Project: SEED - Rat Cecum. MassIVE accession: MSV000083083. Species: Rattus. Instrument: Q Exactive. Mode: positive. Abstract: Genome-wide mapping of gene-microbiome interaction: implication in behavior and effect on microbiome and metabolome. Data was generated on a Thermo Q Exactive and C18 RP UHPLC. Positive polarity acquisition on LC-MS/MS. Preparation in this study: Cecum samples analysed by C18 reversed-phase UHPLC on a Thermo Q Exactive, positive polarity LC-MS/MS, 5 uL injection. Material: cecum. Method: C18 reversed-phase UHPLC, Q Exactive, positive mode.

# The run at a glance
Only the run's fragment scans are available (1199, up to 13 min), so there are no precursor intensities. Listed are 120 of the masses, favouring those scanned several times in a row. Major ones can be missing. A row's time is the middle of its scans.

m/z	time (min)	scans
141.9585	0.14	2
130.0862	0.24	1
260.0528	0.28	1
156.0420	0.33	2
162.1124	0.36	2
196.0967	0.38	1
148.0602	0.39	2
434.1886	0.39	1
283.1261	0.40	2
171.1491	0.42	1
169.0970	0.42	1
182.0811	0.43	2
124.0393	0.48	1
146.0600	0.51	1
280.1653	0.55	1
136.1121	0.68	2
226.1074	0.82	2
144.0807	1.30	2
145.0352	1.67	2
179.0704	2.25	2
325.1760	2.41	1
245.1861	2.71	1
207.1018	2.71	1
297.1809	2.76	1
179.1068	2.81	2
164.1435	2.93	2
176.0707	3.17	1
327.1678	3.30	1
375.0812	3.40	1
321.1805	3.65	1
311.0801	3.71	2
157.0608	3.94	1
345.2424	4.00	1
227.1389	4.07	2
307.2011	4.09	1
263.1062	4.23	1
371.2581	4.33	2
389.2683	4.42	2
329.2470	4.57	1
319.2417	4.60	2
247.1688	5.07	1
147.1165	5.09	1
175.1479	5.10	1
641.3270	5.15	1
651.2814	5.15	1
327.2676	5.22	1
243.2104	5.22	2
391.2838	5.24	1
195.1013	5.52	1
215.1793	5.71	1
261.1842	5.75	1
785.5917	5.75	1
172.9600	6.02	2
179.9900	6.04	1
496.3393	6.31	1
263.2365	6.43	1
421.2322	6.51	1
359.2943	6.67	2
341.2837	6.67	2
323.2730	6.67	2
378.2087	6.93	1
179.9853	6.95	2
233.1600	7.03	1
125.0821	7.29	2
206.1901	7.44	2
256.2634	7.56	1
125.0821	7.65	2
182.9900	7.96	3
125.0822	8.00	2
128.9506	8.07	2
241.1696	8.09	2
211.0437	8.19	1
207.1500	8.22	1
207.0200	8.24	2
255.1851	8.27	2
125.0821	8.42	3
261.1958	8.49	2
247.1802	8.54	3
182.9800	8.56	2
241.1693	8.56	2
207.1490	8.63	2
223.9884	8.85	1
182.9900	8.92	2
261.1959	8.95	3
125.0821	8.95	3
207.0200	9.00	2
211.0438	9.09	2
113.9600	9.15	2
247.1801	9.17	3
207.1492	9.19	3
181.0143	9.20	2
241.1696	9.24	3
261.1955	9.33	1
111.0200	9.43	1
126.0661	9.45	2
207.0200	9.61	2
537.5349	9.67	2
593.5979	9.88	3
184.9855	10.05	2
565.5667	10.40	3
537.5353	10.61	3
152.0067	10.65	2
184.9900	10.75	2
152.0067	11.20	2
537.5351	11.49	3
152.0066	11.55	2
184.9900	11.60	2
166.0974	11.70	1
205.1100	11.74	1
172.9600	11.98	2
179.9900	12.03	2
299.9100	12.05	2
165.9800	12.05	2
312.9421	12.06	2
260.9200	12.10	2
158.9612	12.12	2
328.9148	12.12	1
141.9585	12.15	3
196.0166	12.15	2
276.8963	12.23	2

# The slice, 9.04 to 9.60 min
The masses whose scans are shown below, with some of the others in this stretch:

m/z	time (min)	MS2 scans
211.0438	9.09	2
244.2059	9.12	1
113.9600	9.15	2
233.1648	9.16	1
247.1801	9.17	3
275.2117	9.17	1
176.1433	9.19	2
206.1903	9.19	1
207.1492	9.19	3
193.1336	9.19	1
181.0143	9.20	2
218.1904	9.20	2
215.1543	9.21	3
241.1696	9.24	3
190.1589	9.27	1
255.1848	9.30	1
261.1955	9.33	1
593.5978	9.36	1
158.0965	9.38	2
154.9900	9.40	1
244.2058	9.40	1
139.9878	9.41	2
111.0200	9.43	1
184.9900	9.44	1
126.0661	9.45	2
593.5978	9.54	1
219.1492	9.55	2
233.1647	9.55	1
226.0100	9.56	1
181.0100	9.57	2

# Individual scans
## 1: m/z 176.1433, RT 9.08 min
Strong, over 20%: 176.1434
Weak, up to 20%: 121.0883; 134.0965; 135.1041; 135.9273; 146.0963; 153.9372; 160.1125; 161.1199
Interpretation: The ion is C12H18N+. Confidence 1.00.
Annotated peaks: 176.1434 C12H18N+ (precursor) | 161.1199 C11H15N+• | 160.1125 C11H14N+ (loss of CH4) | 146.0963 C10H12N+ (loss of C2H6) | 134.0965 C9H12N+ (loss of C3H6)

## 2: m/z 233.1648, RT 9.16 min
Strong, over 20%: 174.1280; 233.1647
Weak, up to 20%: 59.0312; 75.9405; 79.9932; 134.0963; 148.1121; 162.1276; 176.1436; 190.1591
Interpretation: Likely formula C14H20N2O ([M+H]+, ion C14H21N2O+). Confidence 0.80.
Annotated peaks: 233.1647 C14H21N2O+ (precursor) | 190.1591 C13H20N+ (loss of HNCO) | 176.1436 C12H18N+ (loss of C2H3NO) | 174.1280 C12H16N+ (loss of C2H5NO) | 162.1276 C11H16N+ (loss of C3H5NO) | 148.1121 C10H14N+ (loss of C4H7NO) | 134.0963 C9H12N+ (loss of C5H9NO)

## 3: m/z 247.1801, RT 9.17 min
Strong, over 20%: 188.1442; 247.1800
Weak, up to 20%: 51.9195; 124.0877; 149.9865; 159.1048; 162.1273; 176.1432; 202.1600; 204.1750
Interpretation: The ion is C15H23N2O+. Confidence 0.96.
Annotated peaks: 247.1800 C15H23N2O+ (precursor) | 204.1750 C14H22N+ (loss of HNCO) | 188.1442 C13H18N+ (loss of C2H5NO) | 176.1432 C12H18N+ (loss of C3H5NO) | 162.1273 C11H16N+ (loss of C4H7NO) | 159.1048 C11H13N+•
Candidates for C15H22N2O [M+H]+, with the chance of each: 17% Sophocarpine, O=C1C=CCC2C3CCCN4CCCC(CN12)C34 | 8% CC(=O)NCCCCNCC=Cc1ccccc1 | 75% something else

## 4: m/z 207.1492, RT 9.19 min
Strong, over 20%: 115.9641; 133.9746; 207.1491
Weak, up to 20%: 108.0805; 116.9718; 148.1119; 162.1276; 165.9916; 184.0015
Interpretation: Best ion formula, uncertain: C12H19N2O+. Another ion of the same compound would help confirm this.

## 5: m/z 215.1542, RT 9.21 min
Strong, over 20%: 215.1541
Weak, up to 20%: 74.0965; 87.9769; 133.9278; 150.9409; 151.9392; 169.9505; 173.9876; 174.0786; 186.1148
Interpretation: Likely inorganic or metal-containing ion. Confidence 0.80.

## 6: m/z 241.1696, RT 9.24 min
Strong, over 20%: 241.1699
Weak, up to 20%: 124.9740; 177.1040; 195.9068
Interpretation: Best ion formula, uncertain: C16H21N2+.

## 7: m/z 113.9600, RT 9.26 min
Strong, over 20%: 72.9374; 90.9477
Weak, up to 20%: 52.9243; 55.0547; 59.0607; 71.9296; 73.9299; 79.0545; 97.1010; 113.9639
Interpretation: Likely inorganic or metal-containing ion. Confidence 0.80.

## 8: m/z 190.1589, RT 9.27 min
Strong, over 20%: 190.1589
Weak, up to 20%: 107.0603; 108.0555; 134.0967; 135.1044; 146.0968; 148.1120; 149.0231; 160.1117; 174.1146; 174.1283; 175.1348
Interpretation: The ion is C13H20N+. Confidence 1.00.
Annotated peaks: 190.1589 C13H20N+ (precursor) | 174.1283 C12H16N+ (loss of CH4) | 160.1117 C11H14N+ (loss of C2H6) | 148.1120 C10H14N+ (loss of C3H6) | 146.0968 C10H12N+ (loss of C3H8) | 134.0967 C9H12N+ (loss of C4H8)
Candidates for C13H19N [M+H]+, with the chance of each: 4% 3,3-dimethyl-6-propan-2-yl-1,2-dihydroindole, CC(C)c1ccc2c(c1)NCC2(C)C | 4% 2-methyl-8-propan-2-yl-1,2,3,4-tetrahydroquinoline, CC1CCc2cccc(C(C)C)c2N1 | 4% 3,3-dimethyl-7-propan-2-yl-1,2-dihydroindole, CC(C)c1cccc2c1NCC2(C)C | 88% something else

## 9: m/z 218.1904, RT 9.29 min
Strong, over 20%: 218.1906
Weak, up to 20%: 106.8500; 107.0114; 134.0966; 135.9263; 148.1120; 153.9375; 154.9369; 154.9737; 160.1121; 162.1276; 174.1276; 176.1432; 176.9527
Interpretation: Best ion formula, uncertain: C15H24N+. Confidence 0.63.
Annotated peaks: 218.1906 C15H24N+ (precursor) | 176.1432 C12H18N+ (loss of C3H6) | 174.1276 C12H16N+ (loss of C3H8) | 162.1276 C11H16N+ (loss of C4H8) | 160.1121 C11H14N+ (loss of C4H10) | 148.1120 C10H14N+ (loss of C5H10) | 134.0966 C9H12N+ (loss of C6H12)
Candidates for C15H23N [M+H]+, with the chance of each: 21% 3,5,5,8,8-pentamethyl-6,7-dihydronaphthalen-2-amine, Cc1cc2c(cc1N)C(C)(C)CCC2(C)C | 15% Myrmicarin 217, CCCc1c(CC)c2n3c1CCC3CCC2 | 64% something else

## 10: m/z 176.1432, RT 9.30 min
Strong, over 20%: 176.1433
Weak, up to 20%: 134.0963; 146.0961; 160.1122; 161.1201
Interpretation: The ion is C12H18N+. Confidence 0.99.
Annotated peaks: 176.1433 C12H18N+ (precursor) | 161.1201 C11H15N+• | 160.1122 C11H14N+ (loss of CH4) | 146.0961 C10H12N+ (loss of C2H6) | 134.0963 C9H12N+ (loss of C3H6)

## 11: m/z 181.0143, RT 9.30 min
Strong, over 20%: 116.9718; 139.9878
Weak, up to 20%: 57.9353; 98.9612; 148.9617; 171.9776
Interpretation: Likely inorganic or metal-containing ion. Confidence 0.80.

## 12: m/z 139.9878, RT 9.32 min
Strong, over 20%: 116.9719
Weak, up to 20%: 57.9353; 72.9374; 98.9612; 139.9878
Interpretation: Likely inorganic or metal-containing ion. Confidence 0.80.

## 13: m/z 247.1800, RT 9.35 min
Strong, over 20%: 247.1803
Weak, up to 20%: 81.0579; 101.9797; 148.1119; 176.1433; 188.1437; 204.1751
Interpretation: The ion is C15H23N2O+. Confidence 0.98.
Annotated peaks: 247.1803 C15H23N2O+ (precursor) | 204.1751 C14H22N+ (loss of HNCO) | 188.1437 C13H18N+ (loss of C2H5NO) | 176.1433 C12H18N+ (loss of C3H5NO) | 148.1119 C10H14N+ (loss of C5H9NO)

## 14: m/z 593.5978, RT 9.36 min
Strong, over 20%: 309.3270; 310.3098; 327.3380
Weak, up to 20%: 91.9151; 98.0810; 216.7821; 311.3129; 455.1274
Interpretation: Likely CCCCCCCCCCCCCCCCCC(=O)NCCNC(=O)CCCCCCCCCCCCCCCCC or a close isomer (C38H76N2O2, [M+H]+). Confidence 0.75. Likely class: Fatty Acyls.
Annotated peaks: 327.3380 C20H43N2O+ | 310.3098 C20H40NO+ | 309.3270 C20H41N2+

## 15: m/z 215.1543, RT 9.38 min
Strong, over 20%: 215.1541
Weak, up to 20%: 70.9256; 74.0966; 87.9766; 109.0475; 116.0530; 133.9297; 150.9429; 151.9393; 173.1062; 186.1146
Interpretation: Likely inorganic or metal-containing ion. Confidence 0.80.

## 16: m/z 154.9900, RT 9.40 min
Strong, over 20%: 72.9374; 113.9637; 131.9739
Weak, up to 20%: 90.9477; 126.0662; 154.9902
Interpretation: Likely inorganic or metal-containing ion. Confidence 0.80.

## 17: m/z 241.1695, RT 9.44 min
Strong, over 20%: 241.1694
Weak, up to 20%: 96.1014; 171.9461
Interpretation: Best ion formula, uncertain: C16H21N2+. This scan alone may not settle the call.

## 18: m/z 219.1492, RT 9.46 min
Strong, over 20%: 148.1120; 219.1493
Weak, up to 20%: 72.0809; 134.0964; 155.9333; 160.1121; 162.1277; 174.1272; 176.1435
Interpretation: Likely formula C13H18N2O ([M+H]+, ion C13H19N2O+). Confidence 0.84.
Annotated peaks: 219.1493 C13H19N2O+ (precursor) | 176.1435 C12H18N+ (loss of HNCO) | 174.1272 C12H16N+ (loss of CH3NO) | 162.1277 C11H16N+ (loss of C2H3NO) | 160.1121 C11H14N+ (loss of C2H5NO) | 148.1120 C10H14N+ (loss of C3H5NO) | 134.0964 C9H12N+ (loss of C4H7NO) | 72.0809 C4H10N+ (loss of C9H9NO)

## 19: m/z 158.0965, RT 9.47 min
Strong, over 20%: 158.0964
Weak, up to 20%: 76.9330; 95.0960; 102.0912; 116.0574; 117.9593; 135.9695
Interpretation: Likely inorganic or metal-containing ion. This scan alone may not settle the call. Confidence 0.78.

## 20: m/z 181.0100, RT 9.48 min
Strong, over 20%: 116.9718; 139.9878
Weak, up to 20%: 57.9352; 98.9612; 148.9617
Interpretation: Likely inorganic or metal-containing ion. Confidence 0.80.

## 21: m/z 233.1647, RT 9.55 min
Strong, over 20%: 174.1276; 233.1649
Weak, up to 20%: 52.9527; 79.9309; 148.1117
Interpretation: Likely formula C14H20N2O ([M+H]+, ion C14H21N2O+). Confidence 0.91.
Annotated peaks: 233.1649 C14H21N2O+ (precursor) | 174.1276 C12H16N+ (loss of C2H5NO) | 148.1117 C10H14N+ (loss of C4H7NO)

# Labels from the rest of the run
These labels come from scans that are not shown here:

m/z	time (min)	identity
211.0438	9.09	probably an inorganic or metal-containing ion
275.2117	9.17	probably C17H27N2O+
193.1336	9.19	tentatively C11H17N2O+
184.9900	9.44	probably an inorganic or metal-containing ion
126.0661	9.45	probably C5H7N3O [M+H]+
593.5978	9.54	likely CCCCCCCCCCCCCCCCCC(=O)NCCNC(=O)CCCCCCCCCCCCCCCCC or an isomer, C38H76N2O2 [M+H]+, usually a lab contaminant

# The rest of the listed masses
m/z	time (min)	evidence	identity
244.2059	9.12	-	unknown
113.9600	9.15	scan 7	probably an inorganic or metal-containing ion
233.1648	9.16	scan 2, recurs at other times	probably C14H20N2O [M+H]+ (perhaps background, or a peak's tail)
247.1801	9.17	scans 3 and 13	C15H23N2O+
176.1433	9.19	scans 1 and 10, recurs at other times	C12H18N+ (perhaps background, or a peak's tail)
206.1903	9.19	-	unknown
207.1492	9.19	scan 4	tentatively C12H19N2O+
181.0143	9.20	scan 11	probably an inorganic or metal-containing ion
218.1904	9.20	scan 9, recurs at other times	tentatively C15H24N+ (perhaps background, or a peak's tail)
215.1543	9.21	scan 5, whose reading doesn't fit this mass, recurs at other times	unknown (perhaps background, or a peak's tail)
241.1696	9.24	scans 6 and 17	tentatively C16H21N2+
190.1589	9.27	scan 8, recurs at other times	C13H20N+ (perhaps background, or a peak's tail)
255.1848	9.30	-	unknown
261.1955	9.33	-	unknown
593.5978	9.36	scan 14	likely CCCCCCCCCCCCCCCCCC(=O)NCCNC(=O)CCCCCCCCCCCCCCCCC or an isomer, C38H76N2O2 [M+H]+, usually a lab contaminant
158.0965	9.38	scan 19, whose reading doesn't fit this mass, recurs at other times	unknown (perhaps background, or a peak's tail)
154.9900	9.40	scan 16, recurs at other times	probably an inorganic or metal-containing ion (perhaps background, or a peak's tail)
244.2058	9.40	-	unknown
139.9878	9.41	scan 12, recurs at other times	probably an inorganic or metal-containing ion (perhaps background, or a peak's tail)
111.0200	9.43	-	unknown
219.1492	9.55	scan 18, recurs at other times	probably C13H18N2O [M+H]+ (perhaps background, or a peak's tail)
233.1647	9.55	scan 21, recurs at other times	probably C14H20N2O [M+H]+ (perhaps background, or a peak's tail)
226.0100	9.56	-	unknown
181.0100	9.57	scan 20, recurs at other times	probably an inorganic or metal-containing ion (perhaps background, or a peak's tail)